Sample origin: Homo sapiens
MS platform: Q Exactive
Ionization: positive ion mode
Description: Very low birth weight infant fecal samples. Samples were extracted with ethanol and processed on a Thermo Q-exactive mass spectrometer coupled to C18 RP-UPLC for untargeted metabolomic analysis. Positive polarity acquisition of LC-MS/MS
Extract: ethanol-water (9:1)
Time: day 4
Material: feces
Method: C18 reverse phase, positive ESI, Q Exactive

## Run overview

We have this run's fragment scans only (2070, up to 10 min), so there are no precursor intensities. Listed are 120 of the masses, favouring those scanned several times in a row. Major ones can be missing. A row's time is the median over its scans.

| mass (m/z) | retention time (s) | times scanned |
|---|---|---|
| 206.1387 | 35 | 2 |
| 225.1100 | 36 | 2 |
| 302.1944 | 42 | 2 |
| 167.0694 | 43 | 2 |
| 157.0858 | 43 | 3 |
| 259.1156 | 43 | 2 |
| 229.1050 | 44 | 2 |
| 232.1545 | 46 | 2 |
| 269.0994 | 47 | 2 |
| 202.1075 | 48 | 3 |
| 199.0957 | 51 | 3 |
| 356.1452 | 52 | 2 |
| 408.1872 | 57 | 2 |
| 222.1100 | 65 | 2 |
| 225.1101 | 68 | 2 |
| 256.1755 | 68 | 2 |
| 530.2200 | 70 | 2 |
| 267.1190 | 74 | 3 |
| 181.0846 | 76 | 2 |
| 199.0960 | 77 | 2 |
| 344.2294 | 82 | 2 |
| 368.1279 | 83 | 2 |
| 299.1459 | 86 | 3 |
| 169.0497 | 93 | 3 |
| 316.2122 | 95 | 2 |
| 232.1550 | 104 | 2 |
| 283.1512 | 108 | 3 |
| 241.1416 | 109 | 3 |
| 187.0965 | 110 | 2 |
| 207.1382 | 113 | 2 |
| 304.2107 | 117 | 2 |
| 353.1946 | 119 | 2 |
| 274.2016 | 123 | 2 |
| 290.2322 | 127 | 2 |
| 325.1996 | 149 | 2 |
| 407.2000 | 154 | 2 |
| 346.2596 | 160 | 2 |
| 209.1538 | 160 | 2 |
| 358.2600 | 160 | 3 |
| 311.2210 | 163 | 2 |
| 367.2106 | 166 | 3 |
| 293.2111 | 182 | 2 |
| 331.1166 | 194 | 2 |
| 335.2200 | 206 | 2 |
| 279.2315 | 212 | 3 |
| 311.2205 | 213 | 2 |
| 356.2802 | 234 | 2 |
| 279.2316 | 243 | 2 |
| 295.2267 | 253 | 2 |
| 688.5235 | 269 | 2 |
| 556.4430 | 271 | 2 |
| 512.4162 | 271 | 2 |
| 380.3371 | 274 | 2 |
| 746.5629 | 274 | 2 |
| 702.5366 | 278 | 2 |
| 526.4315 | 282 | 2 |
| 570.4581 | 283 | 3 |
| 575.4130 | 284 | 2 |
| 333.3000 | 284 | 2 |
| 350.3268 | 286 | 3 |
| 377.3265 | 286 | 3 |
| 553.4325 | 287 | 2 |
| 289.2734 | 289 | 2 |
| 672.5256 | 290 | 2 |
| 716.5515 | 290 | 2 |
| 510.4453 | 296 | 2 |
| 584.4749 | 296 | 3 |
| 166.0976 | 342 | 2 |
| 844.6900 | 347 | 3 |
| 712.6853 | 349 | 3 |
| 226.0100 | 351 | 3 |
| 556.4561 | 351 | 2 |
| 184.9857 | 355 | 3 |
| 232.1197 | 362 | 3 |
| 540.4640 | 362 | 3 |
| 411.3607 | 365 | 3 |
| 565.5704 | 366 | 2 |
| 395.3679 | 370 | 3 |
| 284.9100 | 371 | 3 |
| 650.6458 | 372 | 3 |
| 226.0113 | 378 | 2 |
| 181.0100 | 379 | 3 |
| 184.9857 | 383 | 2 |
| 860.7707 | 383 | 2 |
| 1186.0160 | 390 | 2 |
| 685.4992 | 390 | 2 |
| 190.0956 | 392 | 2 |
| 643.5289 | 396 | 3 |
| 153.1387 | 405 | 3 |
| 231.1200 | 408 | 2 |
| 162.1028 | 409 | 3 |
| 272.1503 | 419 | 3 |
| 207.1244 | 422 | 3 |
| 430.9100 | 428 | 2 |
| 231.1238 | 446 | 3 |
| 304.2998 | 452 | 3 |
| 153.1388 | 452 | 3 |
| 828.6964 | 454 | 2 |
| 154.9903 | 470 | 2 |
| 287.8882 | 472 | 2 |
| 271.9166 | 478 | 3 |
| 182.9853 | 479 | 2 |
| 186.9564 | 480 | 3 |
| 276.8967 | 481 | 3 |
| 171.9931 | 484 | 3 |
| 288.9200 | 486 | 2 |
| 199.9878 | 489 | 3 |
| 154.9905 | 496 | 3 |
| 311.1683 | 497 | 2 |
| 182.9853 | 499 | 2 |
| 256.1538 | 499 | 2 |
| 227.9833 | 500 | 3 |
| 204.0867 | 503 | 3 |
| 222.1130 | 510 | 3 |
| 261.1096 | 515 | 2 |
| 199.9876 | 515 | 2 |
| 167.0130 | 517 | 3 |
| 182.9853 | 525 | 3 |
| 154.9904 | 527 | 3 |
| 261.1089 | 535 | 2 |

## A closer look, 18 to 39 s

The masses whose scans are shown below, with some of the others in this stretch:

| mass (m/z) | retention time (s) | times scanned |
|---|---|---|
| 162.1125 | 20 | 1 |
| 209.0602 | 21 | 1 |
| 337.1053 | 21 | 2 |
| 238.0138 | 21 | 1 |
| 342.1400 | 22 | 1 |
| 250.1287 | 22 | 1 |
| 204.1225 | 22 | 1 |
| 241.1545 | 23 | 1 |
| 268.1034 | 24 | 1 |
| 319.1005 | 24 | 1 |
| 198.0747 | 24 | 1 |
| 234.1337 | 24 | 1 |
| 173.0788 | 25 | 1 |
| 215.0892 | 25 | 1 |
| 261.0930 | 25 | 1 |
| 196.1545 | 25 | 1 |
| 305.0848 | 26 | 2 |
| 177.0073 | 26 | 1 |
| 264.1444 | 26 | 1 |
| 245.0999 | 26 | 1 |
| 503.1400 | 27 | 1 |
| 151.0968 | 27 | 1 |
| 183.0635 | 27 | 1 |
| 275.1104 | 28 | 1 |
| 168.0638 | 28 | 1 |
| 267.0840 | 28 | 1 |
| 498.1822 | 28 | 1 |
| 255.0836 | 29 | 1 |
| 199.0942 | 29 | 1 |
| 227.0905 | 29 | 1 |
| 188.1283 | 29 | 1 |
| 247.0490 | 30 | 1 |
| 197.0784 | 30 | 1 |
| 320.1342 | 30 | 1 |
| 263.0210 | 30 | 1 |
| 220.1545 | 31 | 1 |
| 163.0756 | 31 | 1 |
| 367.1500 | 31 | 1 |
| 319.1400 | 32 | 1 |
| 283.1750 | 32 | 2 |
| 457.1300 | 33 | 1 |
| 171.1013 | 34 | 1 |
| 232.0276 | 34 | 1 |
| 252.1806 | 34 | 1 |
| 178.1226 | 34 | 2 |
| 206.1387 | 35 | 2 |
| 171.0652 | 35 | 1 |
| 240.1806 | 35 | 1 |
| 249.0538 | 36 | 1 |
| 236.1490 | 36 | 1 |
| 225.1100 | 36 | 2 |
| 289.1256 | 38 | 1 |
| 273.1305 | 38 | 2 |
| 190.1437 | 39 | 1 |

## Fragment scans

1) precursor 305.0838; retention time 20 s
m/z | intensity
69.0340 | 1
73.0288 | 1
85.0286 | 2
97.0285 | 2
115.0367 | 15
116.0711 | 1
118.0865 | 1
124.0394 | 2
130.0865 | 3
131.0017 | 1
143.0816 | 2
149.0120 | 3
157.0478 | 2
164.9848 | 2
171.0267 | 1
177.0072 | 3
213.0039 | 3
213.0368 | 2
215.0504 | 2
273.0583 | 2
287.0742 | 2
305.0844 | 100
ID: Ion C10H18NaO9+, likely [M+Na]+ of C10H18O9; structure open. This scan alone may not settle the call. Estimated probability 0.71.
Peak assignments:
  305.0844 = C10H18NaO9+ precursor
  287.0742 = C10H16NaO8+ (loss of H2O)
  273.0583 = C9H14NaO8+ (loss of CH4O)
  213.0368 = C7H10NaO6+ (loss of C3H8O3)
  171.0267 = C5H8NaO5+
  157.0478 = C5H10NaO4+
  115.0367 = C3H8NaO3+
  97.0285 = C5H5O2+
  85.0286 = C4H5O2+
  73.0288 = C3H5O2+
  69.0340 = C4H5O+

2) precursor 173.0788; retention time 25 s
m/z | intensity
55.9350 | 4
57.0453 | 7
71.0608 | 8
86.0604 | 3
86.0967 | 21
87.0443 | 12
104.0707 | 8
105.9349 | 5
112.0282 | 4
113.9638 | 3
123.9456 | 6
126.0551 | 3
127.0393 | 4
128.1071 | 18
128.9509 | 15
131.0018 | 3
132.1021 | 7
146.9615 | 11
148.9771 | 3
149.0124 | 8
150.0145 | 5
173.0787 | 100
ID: Possibly a dimer of the ion at 87.0443. Fragments with one fitting formula: 104.0707 C4H10NO2+, 71.0608 C3H7N2+, 57.0453 C2H5N2+.

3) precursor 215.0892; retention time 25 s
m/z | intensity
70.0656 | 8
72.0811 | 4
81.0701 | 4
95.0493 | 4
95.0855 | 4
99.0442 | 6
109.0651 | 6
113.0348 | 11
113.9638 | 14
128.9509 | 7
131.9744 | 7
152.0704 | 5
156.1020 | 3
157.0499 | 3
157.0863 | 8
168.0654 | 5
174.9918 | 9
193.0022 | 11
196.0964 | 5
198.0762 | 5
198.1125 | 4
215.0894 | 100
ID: Fragments with one fitting formula: 72.0811 C4H10N+, 70.0656 C4H8N+.

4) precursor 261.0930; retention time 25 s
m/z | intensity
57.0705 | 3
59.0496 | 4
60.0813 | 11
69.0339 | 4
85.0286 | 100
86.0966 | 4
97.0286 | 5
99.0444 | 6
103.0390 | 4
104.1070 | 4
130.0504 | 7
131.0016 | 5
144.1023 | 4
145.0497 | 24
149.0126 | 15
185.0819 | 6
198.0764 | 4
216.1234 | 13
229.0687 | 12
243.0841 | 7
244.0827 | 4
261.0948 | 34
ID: Fragments with one fitting formula: 85.0286 C4H5O2+, 60.0813 C3H10N+.

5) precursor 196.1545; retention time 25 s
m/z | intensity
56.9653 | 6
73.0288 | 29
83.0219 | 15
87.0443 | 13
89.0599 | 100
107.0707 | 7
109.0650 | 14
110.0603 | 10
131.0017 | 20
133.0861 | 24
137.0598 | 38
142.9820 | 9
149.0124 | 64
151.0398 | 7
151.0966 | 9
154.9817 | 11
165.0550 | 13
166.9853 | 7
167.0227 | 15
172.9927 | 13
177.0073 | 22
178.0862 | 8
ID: [M+NH4]+ of C8H18O4; best candidate, uncertain: 2-[2-(2-Ethoxyethoxy)ethoxy]ethanol, CCOCCOCCOCCO.

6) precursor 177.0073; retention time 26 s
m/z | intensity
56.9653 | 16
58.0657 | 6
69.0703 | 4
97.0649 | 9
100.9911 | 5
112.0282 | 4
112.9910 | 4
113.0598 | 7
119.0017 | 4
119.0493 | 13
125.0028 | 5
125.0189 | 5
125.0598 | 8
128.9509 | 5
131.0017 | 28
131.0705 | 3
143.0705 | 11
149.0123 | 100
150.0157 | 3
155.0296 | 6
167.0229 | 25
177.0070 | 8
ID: Likely calcium adduct ion: CaC4H9O5+. Estimated probability 0.87.

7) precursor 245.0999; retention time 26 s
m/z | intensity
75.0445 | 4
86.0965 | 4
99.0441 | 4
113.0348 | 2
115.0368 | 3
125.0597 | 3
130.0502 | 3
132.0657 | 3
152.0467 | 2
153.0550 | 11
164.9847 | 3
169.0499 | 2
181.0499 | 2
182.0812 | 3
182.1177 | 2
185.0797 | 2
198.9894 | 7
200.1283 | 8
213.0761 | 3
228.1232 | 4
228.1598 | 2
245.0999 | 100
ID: Precursor loses C2H4O2 to 185.0797. Fragments with one fitting formula: 86.0965 C5H12N+, 75.0445 C3H7O2+.

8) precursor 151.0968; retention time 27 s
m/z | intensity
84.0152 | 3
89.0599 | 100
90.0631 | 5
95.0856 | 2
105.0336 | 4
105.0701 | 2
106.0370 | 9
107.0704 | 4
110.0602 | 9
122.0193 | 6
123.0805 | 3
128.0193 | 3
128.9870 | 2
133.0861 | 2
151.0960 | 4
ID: Ion C6H15O4+, likely [M+H]+ of C6H14O4; structure open. This scan alone may not settle the call. Estimated probability 0.84.
Ranked candidates for C6H14O4 [M+H]+:
  Triethylene glycol, OCCOCCOCCO 42%
  1-[2-(2-hydroxyethoxy)ethoxy]ethanol, CC(O)OCCOCCO 3%
  other 55%
Peak assignments:
  151.0960 = C6H15O4+ precursor
  89.0599 = C4H9O2+ (loss of C2H6O2)

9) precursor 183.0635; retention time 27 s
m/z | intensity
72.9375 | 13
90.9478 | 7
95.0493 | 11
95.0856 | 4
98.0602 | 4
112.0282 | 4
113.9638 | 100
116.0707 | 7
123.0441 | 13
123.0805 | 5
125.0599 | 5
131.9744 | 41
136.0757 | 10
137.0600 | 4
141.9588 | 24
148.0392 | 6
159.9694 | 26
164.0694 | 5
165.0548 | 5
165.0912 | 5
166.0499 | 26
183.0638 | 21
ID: The ion is C7H12NaO4+. This ion alone may not settle the call. Much of the strong signal is not assigned to this ion.

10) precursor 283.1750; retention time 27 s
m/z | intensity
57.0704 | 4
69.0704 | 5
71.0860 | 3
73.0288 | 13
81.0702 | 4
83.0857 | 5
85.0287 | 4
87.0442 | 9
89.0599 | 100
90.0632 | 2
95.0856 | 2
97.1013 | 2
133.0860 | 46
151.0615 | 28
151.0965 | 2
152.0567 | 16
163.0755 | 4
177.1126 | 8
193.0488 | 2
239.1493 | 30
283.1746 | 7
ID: [M+H]+ of C12H26O7, probably Hexaethylene glycol, OCCOCCOCCOCCOCCOCCO. Estimated probability 0.75. Class: Organooxygen compounds.
Ranked candidates for C12H26O7 [M+H]+:
  Hexaethylene glycol, OCCOCCOCCOCCOCCOCCO 75%
  other 25%
Peak assignments:
  283.1746 = C12H27O7+ precursor
  239.1493 = C10H23O6+ (loss of C2H4O)
  177.1126 = C8H17O4+ from *CCOCCOCCOCCO
  133.0860 = C6H13O3+ from *CCOCCOCCO
  89.0599 = C4H9O2+ from *CCOCCO
  87.0442 = C4H7O2+
  83.0857 = C6H11+
  73.0288 = C3H5O2+
  69.0704 = C5H9+

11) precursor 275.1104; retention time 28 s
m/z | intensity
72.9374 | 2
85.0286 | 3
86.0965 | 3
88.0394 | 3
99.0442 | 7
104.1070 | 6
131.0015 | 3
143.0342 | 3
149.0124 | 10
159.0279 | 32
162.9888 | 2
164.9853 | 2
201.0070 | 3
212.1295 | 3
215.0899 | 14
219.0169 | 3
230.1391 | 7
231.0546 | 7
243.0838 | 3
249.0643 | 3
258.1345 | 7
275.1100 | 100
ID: Ion formula probably C10H20NaO7+.

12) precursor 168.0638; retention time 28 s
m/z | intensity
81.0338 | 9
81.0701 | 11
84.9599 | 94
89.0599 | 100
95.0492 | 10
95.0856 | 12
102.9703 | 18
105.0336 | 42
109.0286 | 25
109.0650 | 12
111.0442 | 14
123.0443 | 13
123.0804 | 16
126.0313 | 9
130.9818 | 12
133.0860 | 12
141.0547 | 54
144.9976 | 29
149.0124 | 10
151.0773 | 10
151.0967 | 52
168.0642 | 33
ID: Fragments with one fitting formula: 89.0599 C4H9O2+, 81.0701 C6H9+.

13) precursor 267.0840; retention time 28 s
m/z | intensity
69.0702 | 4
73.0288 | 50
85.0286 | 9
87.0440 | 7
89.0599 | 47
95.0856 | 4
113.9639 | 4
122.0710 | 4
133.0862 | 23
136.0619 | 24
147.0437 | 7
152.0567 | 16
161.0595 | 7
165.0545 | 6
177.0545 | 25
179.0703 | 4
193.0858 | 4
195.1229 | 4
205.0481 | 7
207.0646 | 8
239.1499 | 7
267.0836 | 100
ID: Ion formula probably C11H16NaO6+. This scan alone may not settle the call. Estimated probability 0.74.
Peak assignments:
  267.0836 = C11H16NaO6+ precursor
  207.0646 = C11H11O4+
  205.0481 = C9H10NaO4+ (loss of C2H6O2)
  193.0858 = C11H13O3+
  179.0703 = C10H11O3+
  177.0545 = C10H9O3+
  165.0545 = C9H9O3+
  161.0595 = C10H9O2+
  147.0437 = C9H7O2+
  133.0862 = C6H13O3+
  95.0856 = C7H11+
  89.0599 = C4H9O2+
  87.0440 = C4H7O2+
  85.0286 = C4H5O2+
  73.0288 = C3H5O2+
  69.0702 = C5H9+

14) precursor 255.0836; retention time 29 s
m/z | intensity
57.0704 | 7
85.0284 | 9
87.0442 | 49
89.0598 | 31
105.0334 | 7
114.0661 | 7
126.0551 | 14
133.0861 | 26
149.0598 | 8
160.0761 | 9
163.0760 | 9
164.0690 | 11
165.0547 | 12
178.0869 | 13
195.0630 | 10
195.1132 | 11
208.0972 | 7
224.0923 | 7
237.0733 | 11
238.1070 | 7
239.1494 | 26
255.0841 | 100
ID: Ion C10H16NaO6+, likely [M+Na]+ of C10H16O6; structure open. This scan alone may not settle the call. Estimated probability 0.84.
Peak assignments:
  255.0841 = C10H16NaO6+ precursor
  237.0733 = C10H14NaO5+ (loss of H2O)
  195.0630 = C8H12NaO4+ (loss of C2H4O2)
  165.0547 = C9H9O3+
  163.0760 = C10H11O2+
  149.0598 = C9H9O2+
  133.0861 = C6H13O3+
  105.0334 = C7H5O+
  89.0598 = C4H9O2+
  87.0442 = C4H7O2+
  85.0284 = C4H5O2+
  57.0704 = C4H9+

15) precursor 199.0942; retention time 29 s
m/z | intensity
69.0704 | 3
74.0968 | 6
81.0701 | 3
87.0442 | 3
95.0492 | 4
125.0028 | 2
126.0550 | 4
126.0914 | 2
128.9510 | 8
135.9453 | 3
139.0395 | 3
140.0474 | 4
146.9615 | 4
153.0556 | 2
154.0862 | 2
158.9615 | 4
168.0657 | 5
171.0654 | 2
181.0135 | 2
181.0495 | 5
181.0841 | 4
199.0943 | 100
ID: Ion formula probably C8H16NaO4+. This scan alone may not settle the call.

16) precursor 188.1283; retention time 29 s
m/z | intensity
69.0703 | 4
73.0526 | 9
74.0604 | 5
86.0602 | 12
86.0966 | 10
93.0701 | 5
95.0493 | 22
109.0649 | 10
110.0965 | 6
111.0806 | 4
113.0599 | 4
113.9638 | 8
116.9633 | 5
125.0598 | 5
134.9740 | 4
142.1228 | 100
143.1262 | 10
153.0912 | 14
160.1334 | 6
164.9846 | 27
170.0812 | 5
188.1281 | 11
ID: Ion C9H18NO3+, likely [M+H]+ of C9H17NO3; structure open. Estimated probability 0.82. Class: Carboxylic acids and derivatives.
Peak assignments:
  188.1281 = C9H18NO3+ precursor
  160.1334 = C8H18NO2+ (loss of CO)
  153.0912 = C9H13O2+ (loss of H2O + NH3)
  142.1228 = C8H16NO+ (loss of CH2O2)
  125.0598 = C7H9O2+
  113.0599 = C6H9O2+ (loss of C3H9NO)
  110.0965 = C7H12N+ (loss of C2H6O3)
  109.0649 = C7H9O+
  95.0493 = C6H7O+
  93.0701 = C7H9+
  86.0966 = C5H12N+
  86.0602 = C4H8NO+
  74.0604 = C3H8NO+

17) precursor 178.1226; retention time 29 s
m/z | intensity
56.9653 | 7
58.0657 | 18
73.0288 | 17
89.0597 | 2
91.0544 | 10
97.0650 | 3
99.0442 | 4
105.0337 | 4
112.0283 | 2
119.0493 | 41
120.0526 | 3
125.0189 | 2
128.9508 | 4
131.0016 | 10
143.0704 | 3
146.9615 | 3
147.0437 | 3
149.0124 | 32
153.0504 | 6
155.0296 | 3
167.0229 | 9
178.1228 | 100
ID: [M]+ of C11H16NO; a weak lead is trimethyl(phenacyl)azanium, C[N+](C)(C)CC(=O)c1ccccc1 or something close to it.

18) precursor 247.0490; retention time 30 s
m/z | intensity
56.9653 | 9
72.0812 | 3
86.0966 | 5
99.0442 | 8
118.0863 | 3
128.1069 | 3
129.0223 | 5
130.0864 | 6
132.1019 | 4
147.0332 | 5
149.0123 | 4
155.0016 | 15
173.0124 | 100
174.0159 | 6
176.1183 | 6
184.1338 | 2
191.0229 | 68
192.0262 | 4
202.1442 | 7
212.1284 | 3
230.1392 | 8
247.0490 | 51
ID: Reads as metal adduct ion. Estimated probability 0.51.

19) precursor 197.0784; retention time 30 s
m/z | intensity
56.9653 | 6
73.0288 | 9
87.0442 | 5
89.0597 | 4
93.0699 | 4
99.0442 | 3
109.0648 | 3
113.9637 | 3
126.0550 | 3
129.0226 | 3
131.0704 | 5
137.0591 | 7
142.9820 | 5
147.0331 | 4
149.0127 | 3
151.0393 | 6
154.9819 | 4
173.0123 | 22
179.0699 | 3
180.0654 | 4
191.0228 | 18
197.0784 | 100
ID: Ion formula probably C8H14NaO4+. This scan alone may not settle the call.

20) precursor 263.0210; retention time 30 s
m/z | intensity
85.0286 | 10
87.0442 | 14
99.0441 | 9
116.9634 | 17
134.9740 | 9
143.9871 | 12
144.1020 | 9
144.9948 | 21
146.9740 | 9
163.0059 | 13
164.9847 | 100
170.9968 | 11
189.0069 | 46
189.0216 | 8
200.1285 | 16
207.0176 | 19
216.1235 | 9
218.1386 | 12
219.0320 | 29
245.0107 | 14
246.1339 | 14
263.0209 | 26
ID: Precursor loses H2O to 245.0107, CO2 to 219.0320, C6H10O4 to 116.9634. Fragments with one fitting formula: 87.0442 C4H7O2+, 85.0286 C4H5O2+. Candidate ion formulas, none certain: C9H11O7S+ 0.37.

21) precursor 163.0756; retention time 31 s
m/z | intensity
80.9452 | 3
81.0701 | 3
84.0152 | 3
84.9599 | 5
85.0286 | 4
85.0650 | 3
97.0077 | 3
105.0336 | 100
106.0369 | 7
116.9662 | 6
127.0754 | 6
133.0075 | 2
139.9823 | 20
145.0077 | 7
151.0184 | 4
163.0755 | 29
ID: The ion is C10H11O2+. May be an in-source fragment. Estimated probability 1.00.
Peak assignments:
  163.0755 = C10H11O2+ precursor
  105.0336 = C7H5O+ (loss of C3H6O)

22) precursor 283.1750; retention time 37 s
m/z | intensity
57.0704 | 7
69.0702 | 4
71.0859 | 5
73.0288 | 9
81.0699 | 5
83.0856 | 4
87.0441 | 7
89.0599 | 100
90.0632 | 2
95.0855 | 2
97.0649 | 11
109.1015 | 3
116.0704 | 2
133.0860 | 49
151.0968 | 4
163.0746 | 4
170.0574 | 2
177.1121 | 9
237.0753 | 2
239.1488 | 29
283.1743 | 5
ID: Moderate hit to Hexaethylene glycol, OCCOCCOCCOCCOCCOCCO; C12H26O7 as [M+H]+. The formula is firmer than the structure. Compound class: Organooxygen compounds.
Peak assignments:
  283.1743 = C12H27O7+ precursor
  239.1488 = C10H23O6+ (loss of C2H4O)
  177.1121 = C8H17O4+
  151.0968 = C6H15O4+
  133.0860 = C6H13O3+
  89.0599 = C4H9O2+
  87.0441 = C4H7O2+

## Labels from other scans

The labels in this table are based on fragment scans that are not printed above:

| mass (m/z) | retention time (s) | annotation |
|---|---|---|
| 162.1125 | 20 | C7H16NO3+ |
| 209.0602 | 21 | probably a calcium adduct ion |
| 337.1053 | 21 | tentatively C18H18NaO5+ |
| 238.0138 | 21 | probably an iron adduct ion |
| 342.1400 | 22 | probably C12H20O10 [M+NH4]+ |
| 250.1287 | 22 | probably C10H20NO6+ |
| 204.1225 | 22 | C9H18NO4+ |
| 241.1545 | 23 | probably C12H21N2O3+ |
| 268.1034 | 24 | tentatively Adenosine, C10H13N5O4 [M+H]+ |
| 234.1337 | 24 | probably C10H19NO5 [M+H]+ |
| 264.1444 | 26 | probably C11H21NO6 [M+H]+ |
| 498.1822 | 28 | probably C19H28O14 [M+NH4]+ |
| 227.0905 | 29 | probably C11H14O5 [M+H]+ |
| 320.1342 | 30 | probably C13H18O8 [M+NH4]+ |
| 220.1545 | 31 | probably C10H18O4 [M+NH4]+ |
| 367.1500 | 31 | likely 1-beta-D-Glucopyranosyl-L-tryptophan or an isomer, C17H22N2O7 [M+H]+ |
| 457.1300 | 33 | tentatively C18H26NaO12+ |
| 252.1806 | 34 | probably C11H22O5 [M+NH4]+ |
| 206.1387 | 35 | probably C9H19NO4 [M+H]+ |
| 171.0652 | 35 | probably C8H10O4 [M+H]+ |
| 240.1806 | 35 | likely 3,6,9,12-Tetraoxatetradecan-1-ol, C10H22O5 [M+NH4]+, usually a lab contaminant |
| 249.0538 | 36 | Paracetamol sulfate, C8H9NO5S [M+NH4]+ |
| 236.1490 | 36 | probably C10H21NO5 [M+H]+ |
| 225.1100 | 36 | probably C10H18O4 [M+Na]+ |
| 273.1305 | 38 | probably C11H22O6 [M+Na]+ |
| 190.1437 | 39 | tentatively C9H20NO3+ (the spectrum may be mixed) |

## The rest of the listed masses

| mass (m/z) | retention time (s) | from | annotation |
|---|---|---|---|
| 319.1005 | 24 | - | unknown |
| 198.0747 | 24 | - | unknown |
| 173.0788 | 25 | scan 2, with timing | probably [M+Na]+ of the molecule that gives 151.0968 (C6H14O4) |
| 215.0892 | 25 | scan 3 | unknown |
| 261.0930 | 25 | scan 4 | unknown |
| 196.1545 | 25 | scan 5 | tentatively 2-[2-(2-Ethoxyethoxy)ethoxy]ethanol, C8H18O4 [M+NH4]+, usually a lab contaminant |
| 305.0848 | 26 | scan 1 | probably C10H18O9 [M+Na]+ |
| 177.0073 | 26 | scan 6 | probably a calcium adduct ion |
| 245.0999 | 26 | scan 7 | unknown |
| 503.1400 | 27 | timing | probably [M+Na]+ of the molecule that gives 498.1822 (C19H28O14) |
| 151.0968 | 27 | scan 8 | probably C6H14O4 [M+H]+ |
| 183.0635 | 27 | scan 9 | probably C7H12NaO4+ (the spectrum may be mixed) |
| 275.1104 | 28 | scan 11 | tentatively C10H20NaO7+ |
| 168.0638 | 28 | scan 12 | unknown |
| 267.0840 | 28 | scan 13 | tentatively C11H16NaO6+ |
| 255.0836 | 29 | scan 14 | probably C10H16O6 [M+Na]+ |
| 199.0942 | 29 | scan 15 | tentatively C8H16NaO4+ |
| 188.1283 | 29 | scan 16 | probably C9H17NO3 [M+H]+ |
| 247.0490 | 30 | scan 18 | probably a metal adduct ion |
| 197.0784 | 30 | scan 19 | tentatively C8H14NaO4+ |
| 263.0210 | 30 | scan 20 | unknown |
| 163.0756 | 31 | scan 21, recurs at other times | C10H11O2+ (perhaps background, or a peak's tail) |
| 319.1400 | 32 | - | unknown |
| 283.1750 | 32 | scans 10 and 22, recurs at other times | likely Hexaethylene glycol, C12H26O7 [M+H]+, usually a lab contaminant (perhaps background, or a peak's tail) |
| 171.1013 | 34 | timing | probably [M+H-NH3]+ of the molecule that gives 188.1283 (C9H17NO3) |
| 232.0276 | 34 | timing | probably [M+H]+ of the molecule that gives 249.0538 (Paracetamol sulfate) |
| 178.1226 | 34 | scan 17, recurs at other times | tentatively trimethyl(phenacyl)azanium or an isomer, C11H16NO [M]+ (perhaps background, or a peak's tail) |
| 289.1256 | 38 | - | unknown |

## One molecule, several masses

- At 27 s, 2 masses probably come from one molecule, C6H14O4: 151.0968 [M+H]+ and 173.0788 [M+Na]+.
- At 28 s, 2 masses probably come from one molecule, C19H28O14: 498.1822 [M+NH4]+ and 503.1400 [M+Na]+.
- At 29 s, 2 masses probably come from one molecule, C9H17NO3: 188.1283 [M+H]+ and 171.1013 [M+H-NH3]+.
- At 36 s, 2 masses probably come from one molecule, Paracetamol sulfate (C8H9NO5S): 249.0538 [M+NH4]+ and 232.0276 [M+H]+.